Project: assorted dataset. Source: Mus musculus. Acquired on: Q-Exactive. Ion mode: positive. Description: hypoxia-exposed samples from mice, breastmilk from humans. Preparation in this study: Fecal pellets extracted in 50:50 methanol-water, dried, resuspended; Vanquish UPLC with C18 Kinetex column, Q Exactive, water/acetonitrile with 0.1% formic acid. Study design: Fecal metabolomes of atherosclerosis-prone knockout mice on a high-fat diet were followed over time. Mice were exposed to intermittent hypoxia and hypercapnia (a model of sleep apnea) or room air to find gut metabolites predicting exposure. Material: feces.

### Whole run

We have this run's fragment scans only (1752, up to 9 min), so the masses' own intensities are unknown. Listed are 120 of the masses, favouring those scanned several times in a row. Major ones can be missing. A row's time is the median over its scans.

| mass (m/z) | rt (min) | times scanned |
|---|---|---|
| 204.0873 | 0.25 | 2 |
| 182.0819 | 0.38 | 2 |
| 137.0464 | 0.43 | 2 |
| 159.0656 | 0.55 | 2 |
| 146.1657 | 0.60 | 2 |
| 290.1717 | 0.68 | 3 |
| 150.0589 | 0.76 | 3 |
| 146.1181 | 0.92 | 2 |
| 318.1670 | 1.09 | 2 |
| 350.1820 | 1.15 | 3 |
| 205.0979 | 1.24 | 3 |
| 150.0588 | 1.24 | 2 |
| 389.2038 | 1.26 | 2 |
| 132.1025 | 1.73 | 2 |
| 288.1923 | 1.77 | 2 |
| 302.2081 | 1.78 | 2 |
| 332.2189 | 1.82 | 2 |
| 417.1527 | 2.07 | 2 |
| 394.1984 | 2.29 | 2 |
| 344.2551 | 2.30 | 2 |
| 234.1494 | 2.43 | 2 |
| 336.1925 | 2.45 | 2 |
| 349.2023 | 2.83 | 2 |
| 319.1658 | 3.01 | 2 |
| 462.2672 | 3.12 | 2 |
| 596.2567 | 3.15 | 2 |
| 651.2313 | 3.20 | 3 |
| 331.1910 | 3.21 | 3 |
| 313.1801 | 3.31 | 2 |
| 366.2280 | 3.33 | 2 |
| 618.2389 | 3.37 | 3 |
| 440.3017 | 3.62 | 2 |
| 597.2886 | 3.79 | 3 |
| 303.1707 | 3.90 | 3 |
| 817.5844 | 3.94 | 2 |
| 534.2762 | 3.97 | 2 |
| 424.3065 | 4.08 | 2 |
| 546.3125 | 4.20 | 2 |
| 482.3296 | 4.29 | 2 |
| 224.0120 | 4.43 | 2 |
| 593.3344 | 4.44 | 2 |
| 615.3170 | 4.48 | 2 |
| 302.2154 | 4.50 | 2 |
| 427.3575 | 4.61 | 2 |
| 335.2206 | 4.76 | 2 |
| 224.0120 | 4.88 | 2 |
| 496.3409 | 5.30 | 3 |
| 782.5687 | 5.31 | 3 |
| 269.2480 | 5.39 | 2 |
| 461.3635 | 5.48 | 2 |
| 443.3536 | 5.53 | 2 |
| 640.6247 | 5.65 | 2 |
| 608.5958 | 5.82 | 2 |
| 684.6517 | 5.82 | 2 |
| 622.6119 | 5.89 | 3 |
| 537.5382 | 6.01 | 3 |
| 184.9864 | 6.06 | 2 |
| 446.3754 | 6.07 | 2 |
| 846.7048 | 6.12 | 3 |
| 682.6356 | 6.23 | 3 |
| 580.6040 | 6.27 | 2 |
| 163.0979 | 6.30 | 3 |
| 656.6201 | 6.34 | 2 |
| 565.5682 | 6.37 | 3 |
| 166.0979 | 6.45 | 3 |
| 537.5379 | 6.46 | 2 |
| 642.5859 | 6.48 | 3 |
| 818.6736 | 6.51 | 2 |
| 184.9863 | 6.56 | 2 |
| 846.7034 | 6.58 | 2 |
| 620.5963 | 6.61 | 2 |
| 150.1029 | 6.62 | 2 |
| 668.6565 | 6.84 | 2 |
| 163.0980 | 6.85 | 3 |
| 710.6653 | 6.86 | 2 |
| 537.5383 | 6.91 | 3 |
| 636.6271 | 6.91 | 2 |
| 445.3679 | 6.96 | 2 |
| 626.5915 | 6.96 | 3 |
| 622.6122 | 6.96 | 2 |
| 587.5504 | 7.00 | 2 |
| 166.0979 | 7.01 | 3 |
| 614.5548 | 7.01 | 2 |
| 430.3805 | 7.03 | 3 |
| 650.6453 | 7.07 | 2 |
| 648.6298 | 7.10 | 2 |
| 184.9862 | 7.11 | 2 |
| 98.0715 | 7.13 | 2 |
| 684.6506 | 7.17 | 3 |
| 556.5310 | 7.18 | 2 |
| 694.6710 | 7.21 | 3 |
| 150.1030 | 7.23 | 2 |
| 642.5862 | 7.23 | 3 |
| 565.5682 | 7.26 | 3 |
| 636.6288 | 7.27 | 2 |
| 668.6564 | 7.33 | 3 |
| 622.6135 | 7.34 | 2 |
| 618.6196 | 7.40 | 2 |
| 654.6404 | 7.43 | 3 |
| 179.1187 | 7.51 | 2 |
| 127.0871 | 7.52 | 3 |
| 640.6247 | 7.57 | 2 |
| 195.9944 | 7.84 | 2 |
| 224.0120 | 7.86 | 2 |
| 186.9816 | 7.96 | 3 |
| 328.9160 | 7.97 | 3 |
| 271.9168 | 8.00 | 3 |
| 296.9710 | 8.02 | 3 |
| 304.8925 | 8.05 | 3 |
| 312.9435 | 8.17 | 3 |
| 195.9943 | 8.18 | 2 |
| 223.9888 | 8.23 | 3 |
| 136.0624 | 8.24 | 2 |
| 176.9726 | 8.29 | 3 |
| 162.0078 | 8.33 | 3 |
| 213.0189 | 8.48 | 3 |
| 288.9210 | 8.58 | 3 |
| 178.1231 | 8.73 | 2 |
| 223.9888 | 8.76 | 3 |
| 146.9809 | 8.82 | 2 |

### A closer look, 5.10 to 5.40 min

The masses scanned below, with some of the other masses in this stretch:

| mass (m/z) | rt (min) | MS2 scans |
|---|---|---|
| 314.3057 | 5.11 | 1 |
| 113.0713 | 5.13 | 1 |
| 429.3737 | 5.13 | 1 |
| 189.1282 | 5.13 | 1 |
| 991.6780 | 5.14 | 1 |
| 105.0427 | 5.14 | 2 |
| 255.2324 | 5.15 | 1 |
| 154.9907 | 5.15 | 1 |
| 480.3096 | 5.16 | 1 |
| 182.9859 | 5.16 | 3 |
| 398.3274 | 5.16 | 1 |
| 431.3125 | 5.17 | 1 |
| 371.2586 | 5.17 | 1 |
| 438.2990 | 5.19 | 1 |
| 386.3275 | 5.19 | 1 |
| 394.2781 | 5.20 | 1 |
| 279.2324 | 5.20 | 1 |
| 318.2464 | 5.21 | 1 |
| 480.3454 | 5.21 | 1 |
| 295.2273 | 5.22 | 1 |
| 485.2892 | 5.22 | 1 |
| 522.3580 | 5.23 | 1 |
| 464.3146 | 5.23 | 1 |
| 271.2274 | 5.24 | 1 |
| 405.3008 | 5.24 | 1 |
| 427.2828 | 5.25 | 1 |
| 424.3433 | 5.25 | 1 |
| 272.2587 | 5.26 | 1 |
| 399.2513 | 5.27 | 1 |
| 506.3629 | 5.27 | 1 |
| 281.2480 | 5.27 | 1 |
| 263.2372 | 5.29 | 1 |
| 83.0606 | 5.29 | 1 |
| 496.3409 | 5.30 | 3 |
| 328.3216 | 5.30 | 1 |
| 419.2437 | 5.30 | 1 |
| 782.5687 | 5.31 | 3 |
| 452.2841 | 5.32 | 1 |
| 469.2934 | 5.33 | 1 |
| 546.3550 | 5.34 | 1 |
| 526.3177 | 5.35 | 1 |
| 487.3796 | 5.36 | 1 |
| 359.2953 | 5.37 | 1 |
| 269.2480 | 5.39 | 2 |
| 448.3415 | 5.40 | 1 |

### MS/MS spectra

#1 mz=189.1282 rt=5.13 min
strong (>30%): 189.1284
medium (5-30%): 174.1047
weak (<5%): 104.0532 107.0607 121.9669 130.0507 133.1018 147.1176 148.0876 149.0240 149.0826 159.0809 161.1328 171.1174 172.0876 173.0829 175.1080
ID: Tentative composition C13H17O+. A better scan would help confirm this. Estimated probability 0.76.
Possible structures for C13H16O [M+H]+ (probability): 0.11 2,6,7,8-tetramethyl-2H-chromene, Cc1cc2c(c(C)c1C)OC(C)C=C2 | 0.03 4-cyclopentylidene-2,6-dimethylcyclohexa-2,5-dien-1-one, CC1=CC(=C2CCCC2)C=C(C)C1=O | 0.03 2-ethenyl-4,5-di(ethylidene)-3-[(Z)-prop-1-enyl]furan, C=Cc1oc(=CC)c(=CC)c1C=CC | 0.83 not listed
Fragment ions: 133.1018 C10H13+ (loss of C3H4O) | 147.1176 C11H15+ (loss of C2H2O) | 161.1328 C12H17+ (loss of CO) | 171.1174 C13H15+ (loss of H2O) | 174.1047 C12H14O+• | 189.1284 precursor

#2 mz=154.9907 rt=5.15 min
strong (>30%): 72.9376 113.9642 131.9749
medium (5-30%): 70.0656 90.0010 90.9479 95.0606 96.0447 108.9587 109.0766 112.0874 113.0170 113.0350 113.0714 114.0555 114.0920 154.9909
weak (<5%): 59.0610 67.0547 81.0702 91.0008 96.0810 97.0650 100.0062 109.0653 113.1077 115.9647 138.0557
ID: Reads as iron adduct ion (FeC4H7N2O+). Estimated probability 0.87.

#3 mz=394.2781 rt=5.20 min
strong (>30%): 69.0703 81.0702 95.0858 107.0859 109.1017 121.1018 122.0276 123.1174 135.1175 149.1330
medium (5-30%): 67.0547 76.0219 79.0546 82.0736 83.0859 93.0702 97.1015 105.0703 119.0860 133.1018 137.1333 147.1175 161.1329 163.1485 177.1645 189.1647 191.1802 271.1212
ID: Tentatively S-geranylgeranyl-cysteine, CC(C)=CCCC(C)=CCCC(C)=CCCC(C)=CCSCC(N)C(=O)O (C23H39NO2S, [M+H]+). Estimated probability 0.59. Class: Prenol lipids.
Possible structures for C23H39NO2S [M+H]+ (probability): 0.59 S-geranylgeranyl-cysteine, CC(C)=CCCC(C)=CCCC(C)=CCCC(C)=CCSCC(N)C(=O)O | 0.06 CC(C)=CCCC(C)=CCC(C=C(C)CCC=C(C)C)SCC(N)C(=O)O | 0.05 CC(C)=CCCC(C)=CCCC(C)=CCCC(C)=CCNC(CS)C(=O)O | 0.03 CC(C)=CCCC(C)=CCCC(C)=CCCC(C)=CCOC(=O)C(N)CS | 0.27 not listed
Fragment ions: 67.0547 C5H7+ | 69.0703 C5H9+ | 76.0219 C2H6NS+ | 79.0546 C6H7+ | 81.0702 C6H9+ | 83.0859 C6H11+ | 93.0702 C7H9+ | 95.0858 C7H11+ | 97.1015 C7H13+ | 105.0703 C8H9+ | 107.0859 C8H11+ | 109.1017 C8H13+ | 119.0860 C9H11+ | 121.1018 C9H13+ | 122.0276 C3H8NO2S+ | 123.1174 C9H15+ | 133.1018 C10H13+ | 135.1175 C10H15+ | 137.1333 C10H17+ | 147.1175 C11H15+ | 149.1330 C11H17+ | 161.1329 C12H17+ | 163.1485 C12H19+ | 177.1645 C13H21+ | 189.1647 C14H21+ | 191.1802 C14H23+

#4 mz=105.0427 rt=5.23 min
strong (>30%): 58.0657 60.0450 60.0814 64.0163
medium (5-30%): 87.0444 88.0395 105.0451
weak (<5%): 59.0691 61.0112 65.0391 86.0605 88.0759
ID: Composition C4H6N2Na+; not identified further. Another ion of the same compound would help confirm this.

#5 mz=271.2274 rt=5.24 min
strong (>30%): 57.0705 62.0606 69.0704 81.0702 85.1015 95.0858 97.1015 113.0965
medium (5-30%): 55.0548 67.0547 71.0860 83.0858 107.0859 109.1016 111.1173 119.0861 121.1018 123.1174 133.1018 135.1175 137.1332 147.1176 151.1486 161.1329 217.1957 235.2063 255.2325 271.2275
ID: C16H31O3+; most likely C16H30O3 as [M+H]+. No structure assigned. Estimated probability 0.94. Class: Fatty Acyls.
Fragment ions: 55.0548 C4H7+ | 57.0705 C4H9+ | 67.0547 C5H7+ | 69.0704 C5H9+ | 71.0860 C5H11+ | 81.0702 C6H9+ (loss of C10H22O3) | 83.0858 C6H11+ (loss of C10H20O3) | 85.1015 C6H13+ (loss of C10H18O3) | 95.0858 C7H11+ (loss of C9H20O3) | 97.1015 C7H13+ (loss of C9H18O3) | 107.0859 C8H11+ | 109.1016 C8H13+ (loss of C8H18O3) | 111.1173 C8H15+ (loss of C8H16O3) | 113.0965 C7H13O+ (loss of C9H18O2) | 119.0861 C9H11+ | 121.1018 C9H13+ | 123.1174 C9H15+ (loss of C7H16O3) | 133.1018 C10H13+ | 135.1175 C10H15+ | 137.1332 C10H17+ (loss of C6H14O3) | 147.1176 C11H15+ | 151.1486 C11H19+ (loss of C5H12O3) | 217.1957 C16H25+ (loss of 3 H2O) | 235.2063 C16H27O+ (loss of 2 H2O) | 271.2275 precursor

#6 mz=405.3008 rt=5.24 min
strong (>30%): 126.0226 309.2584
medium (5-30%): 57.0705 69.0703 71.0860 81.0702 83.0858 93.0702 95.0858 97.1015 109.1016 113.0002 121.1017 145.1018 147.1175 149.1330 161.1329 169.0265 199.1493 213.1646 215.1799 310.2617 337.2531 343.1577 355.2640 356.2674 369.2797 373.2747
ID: Composition C25H41O4+; not identified further. Estimated probability 0.97. Class: Steroids and steroid derivatives.
Fragment ions: 57.0705 C4H9+ | 69.0703 C5H9+ | 71.0860 C5H11+ | 81.0702 C6H9+ | 83.0858 C6H11+ | 93.0702 C7H9+ | 95.0858 C7H11+ | 97.1015 C7H13+ | 109.1016 C8H13+ | 121.1017 C9H13+ | 145.1018 C11H13+ | 147.1175 C11H15+ | 149.1330 C11H17+ | 161.1329 C12H17+ | 199.1493 C15H19+ | 213.1646 C16H21+ (loss of C9H20O4) | 215.1799 C16H23+ (loss of C9H18O4) | 309.2584 C23H33+ | 337.2531 C24H33O+ | 355.2640 C24H35O2+ | 369.2797 C25H37O2+ (loss of 2 H2O) | 373.2747 C24H37O3+ (loss of CH4O)

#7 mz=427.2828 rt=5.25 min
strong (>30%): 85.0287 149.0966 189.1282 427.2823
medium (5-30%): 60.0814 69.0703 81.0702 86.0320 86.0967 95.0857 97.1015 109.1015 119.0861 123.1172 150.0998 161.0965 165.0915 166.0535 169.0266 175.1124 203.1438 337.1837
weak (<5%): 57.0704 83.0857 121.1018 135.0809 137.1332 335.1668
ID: [M+Na]+ of C25H40O4; probably methyl (3alpha)-3-hydroxy-12-oxocholan-24-oate, COC(=O)CCC(C)C1CCC2C3CCC4CC(O)CCC4(C)C3CC(=O)C12C or a near isomer. Estimated probability 0.74. Class: Steroids and steroid derivatives. Another ion of the same compound would help confirm this.
Fragment ions: 57.0704 C4H9+ | 69.0703 C5H9+ | 81.0702 C6H9+ | 83.0857 C6H11+ | 85.0287 C4H5O2+ | 95.0857 C7H11+ | 97.1015 C7H13+ | 109.1015 C8H13+ | 119.0861 C9H11+ | 121.1018 C9H13+ | 123.1172 C9H15+ | 135.0809 C9H11O+ | 137.1332 C10H17+ | 149.0966 C10H13O+ | 161.0965 C11H13O+ | 165.0915 C10H13O2+ | 169.0266 C9H6NaO2+ | 175.1124 C12H15O+ | 189.1282 C13H17O+ | 203.1438 C14H19O+ | 427.2823 precursor

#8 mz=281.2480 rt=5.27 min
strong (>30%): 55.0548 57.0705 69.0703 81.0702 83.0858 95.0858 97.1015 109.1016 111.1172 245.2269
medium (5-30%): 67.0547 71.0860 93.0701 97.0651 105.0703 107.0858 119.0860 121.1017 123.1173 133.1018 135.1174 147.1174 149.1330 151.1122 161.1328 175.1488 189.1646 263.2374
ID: Composition C18H33O2+; not identified further. Estimated probability 1.00. Class: Fatty Acyls.
Fragment ions: 55.0548 C4H7+ | 57.0705 C4H9+ | 67.0547 C5H7+ | 69.0703 C5H9+ | 71.0860 C5H11+ | 81.0702 C6H9+ | 83.0858 C6H11+ (loss of C12H22O2) | 93.0701 C7H9+ (loss of C11H24O2) | 95.0858 C7H11+ (loss of C11H22O2) | 97.0651 C6H9O+ (loss of C12H24O) | 97.1015 C7H13+ (loss of C11H20O2) | 105.0703 C8H9+ | 107.0858 C8H11+ (loss of C10H22O2) | 109.1016 C8H13+ (loss of C10H20O2) | 111.1172 C8H15+ (loss of C10H18O2) | 119.0860 C9H11+ | 121.1017 C9H13+ (loss of C9H20O2) | 123.1173 C9H15+ (loss of C9H18O2) | 133.1018 C10H13+ | 135.1174 C10H15+ (loss of C8H18O2) | 147.1174 C11H15+ | 149.1330 C11H17+ (loss of C7H16O2) | 151.1122 C10H15O+ (loss of C8H18O) | 245.2269 C18H29+ (loss of 2 H2O) | 263.2374 C18H31O+ (loss of H2O)

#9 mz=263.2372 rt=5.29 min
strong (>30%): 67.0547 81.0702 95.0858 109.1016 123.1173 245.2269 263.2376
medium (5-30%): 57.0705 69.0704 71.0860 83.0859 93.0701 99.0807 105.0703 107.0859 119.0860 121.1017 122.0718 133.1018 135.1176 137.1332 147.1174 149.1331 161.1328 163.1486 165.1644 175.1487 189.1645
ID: Composition C18H31O+; not identified further. Estimated probability 1.00. Class: Fatty Acyls.
Fragment ions: 57.0705 C4H9+ | 67.0547 C5H7+ (loss of C13H24O) | 69.0704 C5H9+ (loss of C13H22O) | 71.0860 C5H11+ (loss of C13H20O) | 81.0702 C6H9+ (loss of C12H22O) | 83.0859 C6H11+ (loss of C12H20O) | 93.0701 C7H9+ (loss of C11H22O) | 95.0858 C7H11+ (loss of C11H20O) | 99.0807 C6H11O+ (loss of C12H20) | 105.0703 C8H9+ (loss of C10H22O) | 107.0859 C8H11+ (loss of C10H20O) | 109.1016 C8H13+ (loss of C10H18O) | 119.0860 C9H11+ (loss of C9H20O) | 121.1017 C9H13+ (loss of C9H18O) | 123.1173 C9H15+ (loss of C9H16O) | 133.1018 C10H13+ (loss of C8H18O) | 135.1176 C10H15+ (loss of C8H16O) | 137.1332 C10H17+ (loss of C8H14O) | 147.1174 C11H15+ (loss of C7H16O) | 149.1331 C11H17+ (loss of C7H14O) | 161.1328 C12H17+ (loss of C6H14O) | 163.1486 C12H19+ (loss of C6H12O) | 165.1644 C12H21+ (loss of C6H10O) | 175.1487 C13H19+ (loss of C5H12O) | 189.1645 C14H21+ (loss of C4H10O) | 245.2269 C18H29+ (loss of H2O) | 263.2376 precursor

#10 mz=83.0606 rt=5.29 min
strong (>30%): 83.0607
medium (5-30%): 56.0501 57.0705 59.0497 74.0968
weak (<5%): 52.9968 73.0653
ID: Tentatively Fomepizole, Cc1cn[nH]c1 (C4H6N2, [M+H]+).

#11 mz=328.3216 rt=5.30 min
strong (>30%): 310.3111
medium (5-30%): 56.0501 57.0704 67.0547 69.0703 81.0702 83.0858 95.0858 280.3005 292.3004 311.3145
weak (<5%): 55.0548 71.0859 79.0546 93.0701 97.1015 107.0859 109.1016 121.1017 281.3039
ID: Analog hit: SPB 17:1;O2 | [M+H]+ | delta +42.0470 | +C3H6. Formula C20H41NO2, [M+H]+. Suggests C3H6 more (longer chain). The scaffold is a hypothesis.
Fragment ions: 55.0548 C4H7+ | 56.0501 C3H6N+ | 57.0704 C4H9+ | 67.0547 C5H7+ | 69.0703 C5H9+ | 71.0859 C5H11+ | 79.0546 C6H7+ | 81.0702 C6H9+ | 83.0858 C6H11+ | 93.0701 C7H9+ | 95.0858 C7H11+ | 97.1015 C7H13+ | 107.0859 C8H11+ | 109.1016 C8H13+ | 121.1017 C9H13+ | 280.3005 C19H38N+ (loss of CH4O2) | 292.3004 C20H38N+ (loss of 2 H2O) | 310.3111 C20H40NO+ (loss of H2O)

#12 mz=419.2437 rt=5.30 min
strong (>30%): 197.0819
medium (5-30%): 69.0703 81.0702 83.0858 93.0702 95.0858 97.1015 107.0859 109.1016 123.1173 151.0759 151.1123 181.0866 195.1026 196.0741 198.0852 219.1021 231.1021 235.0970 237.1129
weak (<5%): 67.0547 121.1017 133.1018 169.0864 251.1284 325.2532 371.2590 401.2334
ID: Composition C24H35O6+; not identified further. Estimated probability 0.99. Class: Prenol lipids.
Fragment ions: 67.0547 C5H7+ | 69.0703 C5H9+ | 81.0702 C6H9+ | 83.0858 C6H11+ | 93.0702 C7H9+ | 95.0858 C7H11+ | 97.1015 C7H13+ | 107.0859 C8H11+ | 109.1016 C8H13+ | 123.1173 C9H15+ | 133.1018 C10H13+ | 151.0759 C9H11O2+ | 151.1123 C10H15O+ | 169.0864 C9H13O3+ | 181.0866 C10H13O3+ | 195.1026 C11H15O3+ | 197.0819 C10H13O4+ | 219.1021 C13H15O3+ | 231.1021 C14H15O3+ (loss of C10H20O3) | 235.0970 C13H15O4+ (loss of C11H20O2) | 237.1129 C13H17O4+ (loss of C11H18O2) | 401.2334 C24H33O5+ (loss of H2O)

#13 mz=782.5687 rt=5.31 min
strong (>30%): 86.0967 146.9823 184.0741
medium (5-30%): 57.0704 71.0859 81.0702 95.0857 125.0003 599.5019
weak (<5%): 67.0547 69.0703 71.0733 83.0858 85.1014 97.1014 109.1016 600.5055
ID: Composition C42H82NNaO8P+; not identified further. Estimated probability 0.95. Class: Glycerophospholipids.
Fragment ions: 57.0704 C4H9+ | 69.0703 C5H9+ | 71.0859 C5H11+ | 81.0702 C6H9+ | 83.0858 C6H11+ | 86.0967 C5H12N+ | 95.0857 C7H11+ | 146.9823 C2H5NaO4P+ | 599.5019 C37H68NaO4+ (loss of C5H14NO4P)

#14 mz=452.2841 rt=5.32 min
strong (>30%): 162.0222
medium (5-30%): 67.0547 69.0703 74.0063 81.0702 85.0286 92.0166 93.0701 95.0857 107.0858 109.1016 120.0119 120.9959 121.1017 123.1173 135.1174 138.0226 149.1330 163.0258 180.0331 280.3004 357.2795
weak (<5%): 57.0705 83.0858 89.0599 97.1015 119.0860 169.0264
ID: Tentatively CC(=O)NC(CS(=O)CC=C(C)CCC=C(C)CCC=C(C)CCC=C(C)C)C(=O)O (C25H41NO4S, [M+H]+). Estimated probability 0.52.
Possible structures for C25H41NO4S [M+H]+ (probability): 0.52 CC(=O)NC(CS(=O)CC=C(C)CCC=C(C)CCC=C(C)CCC=C(C)C)C(=O)O | 0.48 not listed
Fragment ions: 67.0547 C5H7+ | 69.0703 C5H9+ | 74.0063 C2H4NS+ | 81.0702 C6H9+ | 83.0858 C6H11+ | 85.0286 C4H5O2+ | 92.0166 C2H6NOS+ | 93.0701 C7H9+ | 95.0857 C7H11+ | 97.1015 C7H13+ | 107.0858 C8H11+ | 109.1016 C8H13+ | 120.0119 C3H6NO2S+ | 120.9959 C3H5O3S+ | 121.1017 C9H13+ | 123.1173 C9H15+ | 135.1174 C10H15+ | 138.0226 C3H8NO3S+ | 149.1330 C11H17+ | 162.0222 C5H8NO3S+ | 180.0331 C5H10NO4S+ | 280.3004 C19H38N+ (loss of C6H4O4S) | 357.2795 C24H37O2+ (loss of CH5NO2S)

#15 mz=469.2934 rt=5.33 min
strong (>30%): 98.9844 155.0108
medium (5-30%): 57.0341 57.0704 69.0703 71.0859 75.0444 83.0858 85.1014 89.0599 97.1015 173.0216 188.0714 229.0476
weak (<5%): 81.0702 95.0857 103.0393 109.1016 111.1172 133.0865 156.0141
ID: Lipid LPG O-16:1 (C22H45O8P, [M+H]+); chains and positions are not fixed. Estimated probability 0.91.
Fragment ions: 57.0341 C3H5O+ | 57.0704 C4H9+ | 69.0703 C5H9+ | 71.0859 C5H11+ | 75.0444 C3H7O2+ | 81.0702 C6H9+ | 83.0858 C6H11+ | 85.1014 C6H13+ | 89.0599 C4H9O2+ | 95.0857 C7H11+ | 97.1015 C7H13+ | 98.9844 H4O4P+ | 133.0865 C6H13O3+ | 155.0108 C3H8O5P+ | 173.0216 C3H10O6P+ | 229.0476 C6H14O7P+

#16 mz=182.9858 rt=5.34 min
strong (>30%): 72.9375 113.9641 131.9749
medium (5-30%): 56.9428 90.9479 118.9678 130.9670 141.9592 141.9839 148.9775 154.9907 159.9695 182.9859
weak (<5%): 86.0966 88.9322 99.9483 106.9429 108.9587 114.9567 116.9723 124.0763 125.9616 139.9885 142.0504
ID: Likely inorganic or metal-containing ion. Estimated probability 0.80.

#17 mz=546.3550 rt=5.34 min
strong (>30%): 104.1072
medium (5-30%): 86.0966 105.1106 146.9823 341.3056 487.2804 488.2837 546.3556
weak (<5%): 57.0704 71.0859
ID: C26H54NNaO7P+; most likely C26H54NO7P as [M+Na]+. No structure assigned. Estimated probability 0.98. Class: Glycerophospholipids.
Fragment ions: 86.0966 C5H12N+ | 104.1072 C5H14NO+ | 146.9823 C2H5NaO4P+ | 341.3056 C21H41O3+ | 487.2804 C23H45NaO7P+ (loss of C3H9N) | 546.3556 precursor

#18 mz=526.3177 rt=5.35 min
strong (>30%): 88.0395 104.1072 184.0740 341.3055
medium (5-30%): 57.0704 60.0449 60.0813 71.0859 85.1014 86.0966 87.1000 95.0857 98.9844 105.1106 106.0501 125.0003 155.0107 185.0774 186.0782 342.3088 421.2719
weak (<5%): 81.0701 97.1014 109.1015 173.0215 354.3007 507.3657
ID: Tentatively the lipid LPS 18:0 (C24H48NO9P, [M+H]+). Estimated probability 0.66.
Fragment ions: 57.0704 C4H9+ | 60.0449 C2H6NO+ | 60.0813 C3H10N+ | 71.0859 C5H11+ | 81.0701 C6H9+ | 85.1014 C6H13+ | 86.0966 C5H12N+ | 88.0395 C3H6NO2+ | 95.0857 C7H11+ | 98.9844 H4O4P+ | 104.1072 C5H14NO+ | 106.0501 C3H8NO3+ | 125.0003 C2H6O4P+ | 155.0107 C3H8O5P+ | 184.0740 C5H15NO4P+ | 341.3055 C21H41O3+ (loss of C3H8NO6P) | 354.3007 C21H40NO3+ (loss of C3H9O6P) | 421.2719 C21H42O6P+ (loss of C3H7NO3)

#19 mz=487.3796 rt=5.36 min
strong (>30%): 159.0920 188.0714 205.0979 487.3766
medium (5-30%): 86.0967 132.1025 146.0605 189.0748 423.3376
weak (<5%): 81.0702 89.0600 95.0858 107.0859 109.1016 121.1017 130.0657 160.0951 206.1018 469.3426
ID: Low-mass fragments fit 159.0920 C10H11N2+, 132.1025 C6H14NO2+, 130.0657 C9H8N+, 95.0858 C7H11+, 86.0967 C5H12N+, 81.0702 C6H9+.

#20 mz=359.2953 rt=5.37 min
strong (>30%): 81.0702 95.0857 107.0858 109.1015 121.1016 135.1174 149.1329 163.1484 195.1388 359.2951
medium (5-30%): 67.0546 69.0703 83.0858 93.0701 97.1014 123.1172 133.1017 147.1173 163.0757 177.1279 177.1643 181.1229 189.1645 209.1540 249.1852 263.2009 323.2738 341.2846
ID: Level 2: Lithocholic acid | C24H40O3 | [M+H-H2O]+ | CC(CCC(=O)O)C1CCC2C3CCC4CC(O)CCC4(C)C3CCC12C. Compound class: Steroids and steroid derivatives.
Fragment ions: 67.0546 C5H7+ | 69.0703 C5H9+ | 81.0702 C6H9+ | 83.0858 C6H11+ | 93.0701 C7H9+ | 95.0857 C7H11+ | 97.1014 C7H13+ | 107.0858 C8H11+ | 109.1015 C8H13+ | 121.1016 C9H13+ | 123.1172 C9H15+ | 133.1017 C10H13+ | 135.1174 C10H15+ | 147.1173 C11H15+ | 149.1329 C11H17+ | 163.1484 C12H19+ (loss of C12H20O2) | 177.1279 C12H17O+ (loss of C12H22O) | 177.1643 C13H21+ (loss of C11H18O2) | 181.1229 C11H17O2+ (loss of C13H22) | 189.1645 C14H21+ (loss of C10H18O2) | 195.1388 C12H19O2+ (loss of C12H20) | 209.1540 C13H21O2+ (loss of C11H18) | 249.1852 C16H25O2+ (loss of C8H14) | 263.2009 C17H27O2+ (loss of C7H12) | 323.2738 C24H35+ (loss of 2 H2O) | 341.2846 C24H37O+ (loss of H2O) | 359.2951 precursor

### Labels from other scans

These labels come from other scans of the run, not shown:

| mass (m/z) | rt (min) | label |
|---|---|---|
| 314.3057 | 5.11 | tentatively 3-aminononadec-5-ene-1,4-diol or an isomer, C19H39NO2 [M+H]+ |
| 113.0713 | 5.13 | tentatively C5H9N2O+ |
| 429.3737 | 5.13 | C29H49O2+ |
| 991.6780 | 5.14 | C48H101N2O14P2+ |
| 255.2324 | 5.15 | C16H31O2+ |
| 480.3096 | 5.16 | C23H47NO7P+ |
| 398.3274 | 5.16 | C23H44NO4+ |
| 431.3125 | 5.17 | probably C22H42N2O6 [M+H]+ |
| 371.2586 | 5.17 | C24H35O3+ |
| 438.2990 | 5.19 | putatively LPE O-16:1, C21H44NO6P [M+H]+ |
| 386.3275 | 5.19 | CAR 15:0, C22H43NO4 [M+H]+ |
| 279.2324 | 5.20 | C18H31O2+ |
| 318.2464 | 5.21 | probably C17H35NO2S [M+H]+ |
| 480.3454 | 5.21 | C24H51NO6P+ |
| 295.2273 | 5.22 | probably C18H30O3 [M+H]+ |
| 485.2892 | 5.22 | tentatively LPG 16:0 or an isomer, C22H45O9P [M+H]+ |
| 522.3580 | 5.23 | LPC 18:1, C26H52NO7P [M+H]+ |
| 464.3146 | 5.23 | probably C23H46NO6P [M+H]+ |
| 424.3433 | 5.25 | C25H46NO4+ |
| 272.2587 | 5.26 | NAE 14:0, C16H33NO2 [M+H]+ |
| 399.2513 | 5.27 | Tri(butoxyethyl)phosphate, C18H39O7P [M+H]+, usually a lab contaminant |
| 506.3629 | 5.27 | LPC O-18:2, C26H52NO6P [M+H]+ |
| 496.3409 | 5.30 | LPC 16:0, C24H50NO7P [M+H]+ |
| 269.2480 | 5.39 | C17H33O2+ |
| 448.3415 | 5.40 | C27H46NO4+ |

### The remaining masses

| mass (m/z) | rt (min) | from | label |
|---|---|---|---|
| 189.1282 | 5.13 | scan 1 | tentatively C13H17O+ |
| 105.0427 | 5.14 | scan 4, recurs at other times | probably C4H6N2Na+ (perhaps background, or a peak's tail) |
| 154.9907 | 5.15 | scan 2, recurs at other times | probably an iron adduct ion (perhaps background, or a peak's tail) |
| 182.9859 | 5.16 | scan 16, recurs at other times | probably an inorganic or metal-containing ion (perhaps background, or a peak's tail) |
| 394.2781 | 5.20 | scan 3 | tentatively S-geranylgeranyl-cysteine, C23H39NO2S [M+H]+ |
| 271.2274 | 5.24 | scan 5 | probably C16H30O3 [M+H]+ |
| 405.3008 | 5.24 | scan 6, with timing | probably [M+H]+ of the molecule that gives 427.2828 (C25H40O4) |
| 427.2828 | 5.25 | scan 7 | likely methyl (3alpha)-3-hydroxy-12-oxocholan-24-oate or an isomer, C25H40O4 [M+Na]+ |
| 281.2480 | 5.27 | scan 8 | C18H33O2+ |
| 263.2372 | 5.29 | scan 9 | C18H31O+ |
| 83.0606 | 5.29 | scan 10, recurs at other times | tentatively Fomepizole, C4H6N2 [M+H]+ (perhaps background, or a peak's tail) |
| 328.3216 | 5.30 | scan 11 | probably C20H41NO2 [M+H]+ |
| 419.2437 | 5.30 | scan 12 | C24H35O6+ |
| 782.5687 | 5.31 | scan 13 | C42H82NNaO8P+ |
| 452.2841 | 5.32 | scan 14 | tentatively CC(=O)NC(CS(=O)CC=C(C)CCC=C(C)CCC=C(C)CCC=C(C)C)C(=O)O, C25H41NO4S [M+H]+ |
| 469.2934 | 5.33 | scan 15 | LPG O-16:1, C22H45O8P [M+H]+ |
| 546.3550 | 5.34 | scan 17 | probably C26H54NO7P [M+Na]+ |
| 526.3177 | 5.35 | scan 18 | tentatively LPS 18:0, C24H48NO9P [M+H]+ |
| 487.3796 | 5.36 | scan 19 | unlabelled |
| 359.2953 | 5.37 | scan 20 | putatively Lithocholic acid, C24H40O3 [M+H-H2O]+ |

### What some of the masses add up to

- At 5.25 min, 2 masses probably come from one molecule, likely methyl (3alpha)-3-hydroxy-12-oxocholan-24-oate or an isomer (C25H40O4): 427.2828 [M+Na]+ and 405.3008 [M+H]+.